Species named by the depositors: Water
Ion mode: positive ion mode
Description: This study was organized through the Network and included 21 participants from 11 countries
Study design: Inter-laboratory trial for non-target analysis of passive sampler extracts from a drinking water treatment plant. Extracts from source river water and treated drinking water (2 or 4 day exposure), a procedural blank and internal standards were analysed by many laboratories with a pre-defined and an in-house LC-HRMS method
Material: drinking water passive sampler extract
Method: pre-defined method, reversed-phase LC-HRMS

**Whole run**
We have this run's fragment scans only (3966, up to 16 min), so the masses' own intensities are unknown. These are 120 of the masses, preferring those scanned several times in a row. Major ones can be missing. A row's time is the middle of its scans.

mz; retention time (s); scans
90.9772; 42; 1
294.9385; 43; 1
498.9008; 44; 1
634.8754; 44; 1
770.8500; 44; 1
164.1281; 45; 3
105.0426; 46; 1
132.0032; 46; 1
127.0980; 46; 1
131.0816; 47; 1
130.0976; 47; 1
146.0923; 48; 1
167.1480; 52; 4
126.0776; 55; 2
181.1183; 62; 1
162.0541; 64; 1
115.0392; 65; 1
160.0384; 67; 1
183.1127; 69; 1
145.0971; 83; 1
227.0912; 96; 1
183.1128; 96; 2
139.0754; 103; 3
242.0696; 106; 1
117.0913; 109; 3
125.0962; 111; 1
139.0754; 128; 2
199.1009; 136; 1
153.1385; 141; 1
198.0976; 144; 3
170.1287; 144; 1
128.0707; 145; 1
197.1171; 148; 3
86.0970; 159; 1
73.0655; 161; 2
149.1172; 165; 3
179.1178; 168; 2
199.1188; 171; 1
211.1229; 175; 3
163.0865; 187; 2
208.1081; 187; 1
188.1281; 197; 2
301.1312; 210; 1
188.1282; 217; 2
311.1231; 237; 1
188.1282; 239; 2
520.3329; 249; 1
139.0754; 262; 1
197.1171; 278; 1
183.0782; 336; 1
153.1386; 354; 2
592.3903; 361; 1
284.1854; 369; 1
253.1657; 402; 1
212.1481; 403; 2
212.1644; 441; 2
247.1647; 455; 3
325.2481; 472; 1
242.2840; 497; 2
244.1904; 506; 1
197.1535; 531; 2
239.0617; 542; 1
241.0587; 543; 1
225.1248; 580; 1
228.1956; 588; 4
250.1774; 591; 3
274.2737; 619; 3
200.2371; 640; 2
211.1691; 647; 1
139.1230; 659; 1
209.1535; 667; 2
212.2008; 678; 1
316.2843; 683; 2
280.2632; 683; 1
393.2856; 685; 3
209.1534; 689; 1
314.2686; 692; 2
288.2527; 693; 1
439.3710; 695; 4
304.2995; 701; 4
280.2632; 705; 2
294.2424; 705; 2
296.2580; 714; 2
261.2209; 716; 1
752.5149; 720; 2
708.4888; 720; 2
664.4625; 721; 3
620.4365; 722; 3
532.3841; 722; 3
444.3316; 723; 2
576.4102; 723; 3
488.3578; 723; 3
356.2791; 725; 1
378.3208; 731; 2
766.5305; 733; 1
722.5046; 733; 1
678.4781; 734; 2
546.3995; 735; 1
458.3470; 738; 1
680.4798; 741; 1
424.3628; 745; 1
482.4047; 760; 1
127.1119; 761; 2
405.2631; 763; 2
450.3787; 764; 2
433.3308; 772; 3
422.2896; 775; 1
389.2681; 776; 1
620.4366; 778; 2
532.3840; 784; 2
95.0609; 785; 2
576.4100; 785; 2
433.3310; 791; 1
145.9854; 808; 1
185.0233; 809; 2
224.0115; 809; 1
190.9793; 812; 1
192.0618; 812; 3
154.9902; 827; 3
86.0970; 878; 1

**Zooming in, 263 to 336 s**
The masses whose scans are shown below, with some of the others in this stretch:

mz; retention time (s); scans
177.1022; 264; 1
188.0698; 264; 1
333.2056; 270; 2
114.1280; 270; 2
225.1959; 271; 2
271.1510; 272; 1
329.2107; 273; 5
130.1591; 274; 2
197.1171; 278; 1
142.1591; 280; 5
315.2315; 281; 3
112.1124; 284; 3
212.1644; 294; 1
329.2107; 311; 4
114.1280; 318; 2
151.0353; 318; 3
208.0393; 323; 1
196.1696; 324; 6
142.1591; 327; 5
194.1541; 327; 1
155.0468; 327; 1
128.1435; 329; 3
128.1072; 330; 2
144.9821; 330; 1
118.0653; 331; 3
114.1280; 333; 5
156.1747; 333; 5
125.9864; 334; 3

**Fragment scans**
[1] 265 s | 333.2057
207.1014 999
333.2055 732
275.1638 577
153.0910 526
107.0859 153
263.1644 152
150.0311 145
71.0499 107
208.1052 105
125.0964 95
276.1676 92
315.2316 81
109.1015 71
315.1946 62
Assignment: C20H29O4+; most likely C20H28O4 as [M+H]+. No structure assigned. Class: Benzopyrans.
Candidates for C20H28O4 [M+H]+, with the chance of each:
- 53% Cannabichromanon, CCCCCc1cc(O)c2c(c1)OC(C)(C)C(CCC(C)=O)C2=O
- 47% not listed
Peak assignments:
- 333.2055 precursor
- 275.1638 C17H23O3+ (loss of C3H6O)
- 263.1644 C16H23O3+ (loss of C4H6O)
- 207.1014 C12H15O3+ (loss of C8H14O)
- 153.0910 C9H13O2+ (loss of C11H16O2)
- 150.0311 C8H6O3+•
- 125.0964 C8H13O+
- 109.1015 C8H13+
- 107.0859 C8H11+
- 71.0499 C4H7O+

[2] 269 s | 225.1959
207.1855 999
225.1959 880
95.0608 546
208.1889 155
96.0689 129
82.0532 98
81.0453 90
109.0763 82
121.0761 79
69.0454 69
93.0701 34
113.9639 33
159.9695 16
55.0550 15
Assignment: C13H25N2O+; most likely C13H24N2O as [M+H]+. No structure assigned.
Candidates for C13H24N2O [M+H]+, with the chance of each:
- 31% 1-(1H-imidazol-2-yl)decan-1-ol, CCCCCCCCCC(O)c1ncc[nH]1
- 69% not listed
Peak assignments:
- 225.1959 precursor
- 207.1855 C13H23N2+ (loss of H2O)
- 121.0761 C7H9N2+
- 109.0763 C6H9N2+ (loss of C7H16O)
- 95.0608 C5H7N2+ (loss of C8H18O)
- 81.0453 C4H5N2+ (loss of C9H20O)
- 69.0454 C3H5N2+ (loss of C10H20O)

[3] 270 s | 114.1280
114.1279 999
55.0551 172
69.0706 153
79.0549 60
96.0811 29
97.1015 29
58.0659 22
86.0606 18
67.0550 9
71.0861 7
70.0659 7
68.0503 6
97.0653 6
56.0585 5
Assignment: C7H16N+; most likely C7H15N as [M+H]+. No structure assigned.
Candidates for C7H15N [M+H]+, with the chance of each:
- 11% Azocane, C1CCCNCCC1
- 5% 2,6-Dimethylpiperidine, CC1CCCC(C)N1
- 5% 2-ethylpiperidine, CCC1CCCCN1
- 4% 2,4-dimethylpiperidine, CC1CCNC(C)C1
- 75% not listed
Peak assignments:
- 114.1279 precursor
- 97.1015 C7H13+ (loss of NH3)
- 71.0861 C5H11+ (loss of C2H5N)
- 69.0706 C5H9+ (loss of C2H7N)
- 58.0659 C3H8N+ (loss of C4H8)
- 55.0551 C4H7+ (loss of C3H9N)

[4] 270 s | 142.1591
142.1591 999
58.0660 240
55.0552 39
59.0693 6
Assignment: Composition C9H20N+; not identified further.
Candidates for C9H20N [M]+, with the chance of each:
- 16% 1,1-dimethyl-2-propylpyrrolidin-1-ium, CCCC1CCC[N+]1(C)C
- 7% 1,1,2,2,3-pentamethylpyrrolidin-1-ium, CC1CC[N+](C)(C)C1(C)C
- 7% 1,1,3,5-tetramethylpiperidin-1-ium, CC1CC(C)C[N+](C)(C)C1
- 70% not listed
Peak assignments:
- 142.1591 precursor
- 58.0660 C3H8N+ (loss of C6H12)
- 55.0552 C4H7+ (loss of C5H13N)

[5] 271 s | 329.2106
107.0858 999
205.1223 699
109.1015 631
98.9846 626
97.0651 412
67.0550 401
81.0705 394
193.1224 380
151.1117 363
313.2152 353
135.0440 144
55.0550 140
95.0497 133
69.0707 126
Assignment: Composition C21H29O3+; not identified further.
Peak assignments:
- 205.1223 C13H17O2+ (loss of C8H12O)
- 193.1224 C12H17O2+ (loss of C9H12O)
- 151.1117 C10H15O+ (loss of C11H14O2)
- 135.0440 C8H7O2+ (loss of C13H22O)
- 109.1015 C8H13+
- 107.0858 C8H11+
- 97.0651 C6H9O+
- 95.0497 C6H7O+
- 81.0705 C6H9+
- 69.0707 C5H9+
- 67.0550 C5H7+
- 55.0550 C4H7+

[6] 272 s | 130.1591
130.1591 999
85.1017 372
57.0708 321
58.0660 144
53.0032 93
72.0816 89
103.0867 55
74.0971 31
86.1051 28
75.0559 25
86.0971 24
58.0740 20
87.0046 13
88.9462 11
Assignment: Composition C8H20N+; not identified further. Class: Organonitrogen compounds.
Peak assignments:
- 130.1591 precursor
- 86.0971 C5H12N+ (loss of C3H8)
- 85.1017 C6H13+ (loss of C2H7N)
- 74.0971 C4H12N+ (loss of C4H8)
- 72.0816 C4H10N+ (loss of C4H10)
- 58.0660 C3H8N+ (loss of C5H12)
- 57.0708 C4H9+ (loss of C4H11N)

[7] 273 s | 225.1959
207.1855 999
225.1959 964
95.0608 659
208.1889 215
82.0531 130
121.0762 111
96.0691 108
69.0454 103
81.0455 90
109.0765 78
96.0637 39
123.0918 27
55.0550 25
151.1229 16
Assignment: C13H25N2O+; most likely C13H24N2O as [M+H]+. No structure assigned.
Candidates for C13H24N2O [M+H]+, with the chance of each:
- 31% 1-(1H-imidazol-2-yl)decan-1-ol, CCCCCCCCCC(O)c1ncc[nH]1
- 69% not listed
Peak assignments:
- 225.1959 precursor
- 207.1855 C13H23N2+ (loss of H2O)
- 121.0762 C7H9N2+
- 109.0765 C6H9N2+ (loss of C7H16O)
- 95.0608 C5H7N2+ (loss of C8H18O)
- 81.0455 C4H5N2+ (loss of C9H20O)
- 69.0454 C3H5N2+ (loss of C10H20O)

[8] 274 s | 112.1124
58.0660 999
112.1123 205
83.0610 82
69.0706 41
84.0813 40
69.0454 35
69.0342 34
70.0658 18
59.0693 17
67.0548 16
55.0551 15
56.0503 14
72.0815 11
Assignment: Composition C7H14N+; not identified further.
Candidates for C7H14N [M]+, with the chance of each:
- 41% 1,1-dimethyl-3,6-dihydro-2H-pyridin-1-ium, C[N+]1(C)CC=CCC1
- 3% C=CC1CC[N+]1(C)C (in silico)
- 56% not listed
Peak assignments:
- 112.1123 precursor
- 69.0706 C5H9+ (loss of C2H5N)
- 58.0660 C3H8N+ (loss of C4H6)

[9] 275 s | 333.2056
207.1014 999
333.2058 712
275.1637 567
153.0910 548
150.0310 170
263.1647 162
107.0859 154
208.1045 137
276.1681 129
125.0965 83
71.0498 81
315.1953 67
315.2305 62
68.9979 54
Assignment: C20H29O4+; most likely C20H28O4 as [M+H]+. No structure assigned.
Candidates for C20H28O4 [M+H]+, with the chance of each:
- 53% Cannabichromanon, CCCCCc1cc(O)c2c(c1)OC(C)(C)C(CCC(C)=O)C2=O
- 47% not listed
Peak assignments:
- 333.2058 precursor
- 315.1953 C20H27O3+ (loss of H2O)
- 275.1637 C17H23O3+ (loss of C3H6O)
- 263.1647 C16H23O3+ (loss of C4H6O)
- 207.1014 C12H15O3+ (loss of C8H14O)
- 153.0910 C9H13O2+ (loss of C11H16O2)
- 150.0310 C8H6O3+•
- 125.0965 C8H13O+
- 107.0859 C8H11+
- 71.0498 C4H7O+
- 68.9979 C3HO2+

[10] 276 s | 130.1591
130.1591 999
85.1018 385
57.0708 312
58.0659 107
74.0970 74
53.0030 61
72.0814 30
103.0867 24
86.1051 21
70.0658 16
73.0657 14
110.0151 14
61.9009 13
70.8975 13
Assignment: Composition C8H20N+; not identified further. Class: Organonitrogen compounds.
Peak assignments:
- 130.1591 precursor
- 85.1018 C6H13+ (loss of C2H7N)
- 74.0970 C4H12N+ (loss of C4H8)
- 72.0814 C4H10N+ (loss of C4H10)
- 58.0659 C3H8N+ (loss of C5H12)
- 57.0708 C4H9+ (loss of C4H11N)

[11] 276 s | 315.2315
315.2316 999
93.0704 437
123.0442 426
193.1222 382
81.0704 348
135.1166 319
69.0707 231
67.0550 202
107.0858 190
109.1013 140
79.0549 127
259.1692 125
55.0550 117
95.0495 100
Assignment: C21H31O2+; most likely C21H30O2 as [M+H]+. No structure assigned.
Candidates for C21H30O2 [M+H]+, with the chance of each:
- 16% delta9-Tetrahydrocannabinol, CCCCCc1cc(O)c2c(c1)OC(C)(C)C1CCC(C)=CC21
- 14% Cannabidiol, C=C(C)C1CCC(C)=CC1c1c(O)cc(CCCCC)cc1O
- 4% C=C(C)C1CC(C)C=CC1c1c(O)cc(CCCCC)cc1O
- 4% C=C(C)C1CCC=C(C)C1c1c(O)cc(CCCCC)cc1O
- 62% not listed
Peak assignments:
- 315.2316 precursor
- 259.1692 C17H23O2+ (loss of C4H8)
- 193.1222 C12H17O2+ (loss of C9H14)
- 135.1166 C10H15+ (loss of C11H16O2)
- 123.0442 C7H7O2+ (loss of C14H24)
- 109.1013 C8H13+
- 107.0858 C8H11+
- 95.0495 C6H7O+
- 93.0704 C7H9+
- 81.0704 C6H9+
- 79.0549 C6H7+
- 69.0707 C5H9+
- 67.0550 C5H7+
- 55.0550 C4H7+

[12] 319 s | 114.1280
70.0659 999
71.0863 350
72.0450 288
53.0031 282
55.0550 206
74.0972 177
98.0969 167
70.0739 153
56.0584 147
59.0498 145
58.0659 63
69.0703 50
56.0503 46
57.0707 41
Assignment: Ion formula probably C7H16N+.
Peak assignments:
- 98.0969 C6H12N+ (loss of CH4)
- 74.0972 C4H12N+ (loss of C3H4)
- 71.0863 C5H11+ (loss of C2H5N)
- 70.0659 C4H8N+ (loss of C3H8)
- 69.0703 C5H9+ (loss of C2H7N)
- 58.0659 C3H8N+ (loss of C4H8)
- 57.0707 C4H9+ (loss of C3H7N)
- 56.0503 C3H6N+ (loss of C4H10)
- 55.0550 C4H7+ (loss of C3H9N)

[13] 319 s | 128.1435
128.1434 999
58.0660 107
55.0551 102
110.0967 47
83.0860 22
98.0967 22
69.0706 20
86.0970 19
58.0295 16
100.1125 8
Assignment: C8H18N+; most likely C8H17N as [M+H]+. No structure assigned.
Candidates for C8H17N [M+H]+, with the chance of each:
- 21% N-ethylhex-2-en-1-amine, CCCC=CCNCC
- 5% N-Ethyl-hexahydro-1H-azepine, CCN1CCCCCC1
- 3% N-Ethylcyclohexylamine, CCNC1CCCCC1
- 71% not listed
Peak assignments:
- 128.1434 precursor
- 100.1125 C6H14N+ (loss of C2H4)
- 98.0967 C6H12N+ (loss of C2H6)
- 86.0970 C5H12N+ (loss of C3H6)
- 83.0860 C6H11+ (loss of C2H7N)
- 69.0706 C5H9+ (loss of C3H9N)
- 58.0660 C3H8N+ (loss of C5H10)
- 55.0551 C4H7+ (loss of C4H11N)

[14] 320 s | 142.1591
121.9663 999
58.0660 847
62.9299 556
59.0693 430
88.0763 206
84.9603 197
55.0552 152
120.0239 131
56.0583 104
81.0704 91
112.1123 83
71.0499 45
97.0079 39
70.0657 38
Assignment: Composition C9H20N+; not identified further. This scan alone may not settle the call. Some main peaks are unassigned, so the spectrum may be mixed.

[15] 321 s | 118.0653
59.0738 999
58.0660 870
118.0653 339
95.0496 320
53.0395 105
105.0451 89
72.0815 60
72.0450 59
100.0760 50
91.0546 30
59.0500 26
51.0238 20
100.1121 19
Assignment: Composition C8H8N+; not identified further.

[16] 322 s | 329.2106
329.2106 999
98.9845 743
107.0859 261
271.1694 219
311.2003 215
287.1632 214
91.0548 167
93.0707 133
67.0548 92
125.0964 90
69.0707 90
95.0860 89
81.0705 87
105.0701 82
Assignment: C21H29O3+; most likely C21H28O3 as [M+H]+. No structure assigned. Class: Benzopyrans.
Candidates for C21H28O3 [M+H]+, with the chance of each:
- 11% CCCCCc1cc(O)c2c(c1)OC(C)(C)C1=C2CC(C)CC1=O
- 5% CCCCCc1cc(O)c2c(c1)OC(C)(C)C1=C2C(=O)C(C)CC1
- 84% not listed
Peak assignments:
- 329.2106 precursor
- 311.2003 C21H27O2+ (loss of H2O)
- 271.1694 C18H23O2+ (loss of C3H6O)
- 125.0964 C8H13O+
- 107.0859 C8H11+
- 105.0701 C8H9+
- 95.0860 C7H11+
- 93.0707 C7H9+
- 91.0548 C7H7+
- 81.0705 C6H9+
- 69.0707 C5H9+
- 67.0548 C5H7+

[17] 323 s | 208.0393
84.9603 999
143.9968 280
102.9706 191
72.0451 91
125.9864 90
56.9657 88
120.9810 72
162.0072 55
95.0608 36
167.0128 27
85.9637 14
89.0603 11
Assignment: Reads as inorganic or metal-containing ion.

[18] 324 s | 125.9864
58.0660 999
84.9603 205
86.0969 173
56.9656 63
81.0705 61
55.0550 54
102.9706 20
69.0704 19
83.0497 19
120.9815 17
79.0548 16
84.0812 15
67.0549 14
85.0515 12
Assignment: Formula: undetermined. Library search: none.

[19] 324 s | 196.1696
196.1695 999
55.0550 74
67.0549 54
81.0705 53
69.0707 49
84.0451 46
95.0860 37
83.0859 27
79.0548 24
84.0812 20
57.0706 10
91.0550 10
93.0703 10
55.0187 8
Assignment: C12H22NO+; most likely C12H21NO as [M+H]+. No structure assigned.
Candidates for C12H21NO [M+H]+, with the chance of each:
- 17% 5-[(E)-oct-1-enyl]pyrrolidin-2-one, CCCCCCC=CC1CCC(=O)N1
- 83% not listed
Peak assignments:
- 196.1695 precursor
- 95.0860 C7H11+ (loss of C5H11NO)
- 93.0703 C7H9+ (loss of C5H13NO)
- 91.0550 C7H7+
- 84.0812 C5H10N+ (loss of C7H12O)
- 84.0451 C4H6NO+ (loss of C8H16)
- 83.0859 C6H11+ (loss of C6H11NO)
- 81.0705 C6H9+ (loss of C6H13NO)
- 79.0548 C6H7+ (loss of C6H15NO)
- 69.0707 C5H9+ (loss of C7H13NO)
- 67.0549 C5H7+ (loss of C7H15NO)
- 57.0706 C4H9+ (loss of C8H13NO)
- 55.0550 C4H7+ (loss of C8H15NO)
- 55.0187 C3H3O+ (loss of C9H19N)

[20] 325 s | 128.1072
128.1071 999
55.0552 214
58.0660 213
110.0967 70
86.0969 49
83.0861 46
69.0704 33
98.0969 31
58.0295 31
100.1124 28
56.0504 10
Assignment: C7H14NO+; most likely C7H13NO as [M+H]+. No structure assigned.
Candidates for C7H13NO [M+H]+, with the chance of each:
- 7% azepane-1-carbaldehyde, O=CN1CCCCCC1
- 3% azocan-2-one, O=C1CCCCCCN1
- 90% not listed
Peak assignments:
- 128.1071 precursor
- 110.0967 C7H12N+ (loss of H2O)
- 100.1124 C6H14N+ (loss of CO)
- 98.0969 C6H12N+ (loss of CH2O)
- 86.0969 C5H12N+ (loss of C2H2O)
- 83.0861 C6H11+ (loss of CH3NO)
- 69.0704 C5H9+ (loss of C2H5NO)
- 58.0660 C3H8N+ (loss of C4H6O)
- 58.0295 C2H4NO+ (loss of C5H10)
- 56.0504 C3H6N+ (loss of C4H8O)
- 55.0552 C4H7+ (loss of C3H7NO)

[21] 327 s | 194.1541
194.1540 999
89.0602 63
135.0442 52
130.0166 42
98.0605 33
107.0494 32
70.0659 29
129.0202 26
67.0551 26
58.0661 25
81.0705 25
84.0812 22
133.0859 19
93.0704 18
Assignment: Ion formula probably C12H20NO+. This spectrum alone may not be enough to confirm it.
Candidates for C12H19NO [M+H]+, with the chance of each:
- 12% 1-azatricyclo[7.3.1.05,13]tridecan-2-one, O=C1CCC2CCCC3CCCN1C32
- 88% not listed
Peak assignments:
- 194.1540 precursor
- 107.0494 C7H7O+ (loss of C5H13N)
- 98.0605 C5H8NO+ (loss of C7H12)
- 93.0704 C7H9+ (loss of C5H11NO)
- 84.0812 C5H10N+ (loss of C7H10O)
- 81.0705 C6H9+ (loss of C6H11NO)
- 70.0659 C4H8N+ (loss of C8H12O)
- 67.0551 C5H7+ (loss of C7H13NO)
- 58.0661 C3H8N+ (loss of C9H12O)

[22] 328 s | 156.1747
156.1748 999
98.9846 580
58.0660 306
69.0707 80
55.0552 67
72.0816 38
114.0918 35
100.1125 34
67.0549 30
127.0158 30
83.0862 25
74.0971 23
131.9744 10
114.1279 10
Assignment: Ion formula probably C10H22N+.

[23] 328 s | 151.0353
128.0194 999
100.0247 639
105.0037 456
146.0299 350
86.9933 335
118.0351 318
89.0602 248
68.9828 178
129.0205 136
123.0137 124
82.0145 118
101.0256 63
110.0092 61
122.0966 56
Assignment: Probably not a sample metabolite as such: magnesium adduct ion, MgC5H7N2O2+.

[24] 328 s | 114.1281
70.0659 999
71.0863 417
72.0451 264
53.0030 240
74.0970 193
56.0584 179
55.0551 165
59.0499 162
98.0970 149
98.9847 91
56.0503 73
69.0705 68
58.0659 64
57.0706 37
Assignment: Ion formula probably C7H16N+.
Peak assignments:
- 98.0970 C6H12N+ (loss of CH4)
- 74.0970 C4H12N+ (loss of C3H4)
- 71.0863 C5H11+ (loss of C2H5N)
- 70.0659 C4H8N+ (loss of C3H8)
- 69.0705 C5H9+ (loss of C2H7N)
- 58.0659 C3H8N+ (loss of C4H8)
- 56.0503 C3H6N+ (loss of C4H10)
- 55.0551 C4H7+ (loss of C3H9N)

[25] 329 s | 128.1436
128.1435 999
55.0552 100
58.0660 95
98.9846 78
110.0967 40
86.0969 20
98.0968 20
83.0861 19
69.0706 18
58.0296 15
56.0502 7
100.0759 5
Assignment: Ion formula probably C8H18N+. This spectrum alone may not be enough to confirm it.
Candidates for C8H17N [M+H]+, with the chance of each:
- 15% N-ethylhex-2-en-1-amine, CCCC=CCNCC
- 4% N-Ethyl-hexahydro-1H-azepine, CCN1CCCCCC1
- 81% not listed
Peak assignments:
- 128.1435 precursor
- 98.0968 C6H12N+ (loss of C2H6)
- 86.0969 C5H12N+ (loss of C3H6)
- 83.0861 C6H11+ (loss of C2H7N)
- 69.0706 C5H9+ (loss of C3H9N)
- 58.0660 C3H8N+ (loss of C5H10)
- 56.0502 C3H6N+ (loss of C5H12)
- 55.0552 C4H7+ (loss of C4H11N)

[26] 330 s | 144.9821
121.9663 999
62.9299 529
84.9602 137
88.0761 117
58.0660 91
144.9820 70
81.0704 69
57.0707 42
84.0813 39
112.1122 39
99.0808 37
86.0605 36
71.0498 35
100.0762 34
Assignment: Probably not a sample metabolite as such: iron adduct ion, FeC3H7NO2+. This scan alone may not settle the call.

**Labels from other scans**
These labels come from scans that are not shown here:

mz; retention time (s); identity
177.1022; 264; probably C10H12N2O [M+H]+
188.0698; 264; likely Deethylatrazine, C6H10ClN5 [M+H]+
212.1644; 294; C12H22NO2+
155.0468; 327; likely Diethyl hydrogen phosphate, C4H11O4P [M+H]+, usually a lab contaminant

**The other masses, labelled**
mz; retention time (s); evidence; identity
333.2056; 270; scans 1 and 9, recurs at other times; probably C20H28O4 [M+H]+ (perhaps background, or a peak's tail)
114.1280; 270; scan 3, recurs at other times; probably C7H15N [M+H]+ (perhaps background, or a peak's tail)
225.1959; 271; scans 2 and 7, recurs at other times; probably C13H24N2O [M+H]+ (perhaps background, or a peak's tail)
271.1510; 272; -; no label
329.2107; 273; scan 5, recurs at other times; C21H29O3+ (perhaps background, or a peak's tail)
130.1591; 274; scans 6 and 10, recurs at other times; C8H20N+ (perhaps background, or a peak's tail)
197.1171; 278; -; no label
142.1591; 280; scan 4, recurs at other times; C9H20N+ (perhaps background, or a peak's tail)
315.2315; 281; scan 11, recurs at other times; probably C21H30O2 [M+H]+ (perhaps background, or a peak's tail)
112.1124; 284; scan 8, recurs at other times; C7H14N+ (perhaps background, or a peak's tail)
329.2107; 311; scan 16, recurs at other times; probably C21H28O3 [M+H]+ (perhaps background, or a peak's tail)
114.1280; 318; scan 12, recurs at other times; tentatively C7H16N+ (perhaps background, or a peak's tail)
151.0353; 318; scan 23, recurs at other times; probably a magnesium adduct ion (perhaps background, or a peak's tail)
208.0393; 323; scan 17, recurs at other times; probably an inorganic or metal-containing ion (perhaps background, or a peak's tail)
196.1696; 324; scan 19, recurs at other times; probably C12H21NO [M+H]+ (perhaps background, or a peak's tail)
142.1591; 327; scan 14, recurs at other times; probably C9H20N+ (the spectrum may be mixed) (perhaps background, or a peak's tail)
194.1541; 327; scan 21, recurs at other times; tentatively C12H20NO+ (perhaps background, or a peak's tail)
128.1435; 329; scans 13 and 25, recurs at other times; probably C8H17N [M+H]+ (perhaps background, or a peak's tail)
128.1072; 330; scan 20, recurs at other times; probably C7H13NO [M+H]+ (perhaps background, or a peak's tail)
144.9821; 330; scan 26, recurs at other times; probably an iron adduct ion (perhaps background, or a peak's tail)
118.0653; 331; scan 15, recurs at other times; probably C8H8N+ (perhaps background, or a peak's tail)
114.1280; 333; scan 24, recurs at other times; tentatively C7H16N+ (perhaps background, or a peak's tail)
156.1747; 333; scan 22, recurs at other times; tentatively C10H22N+ (perhaps background, or a peak's tail)
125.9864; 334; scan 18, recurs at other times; no label (perhaps background, or a peak's tail)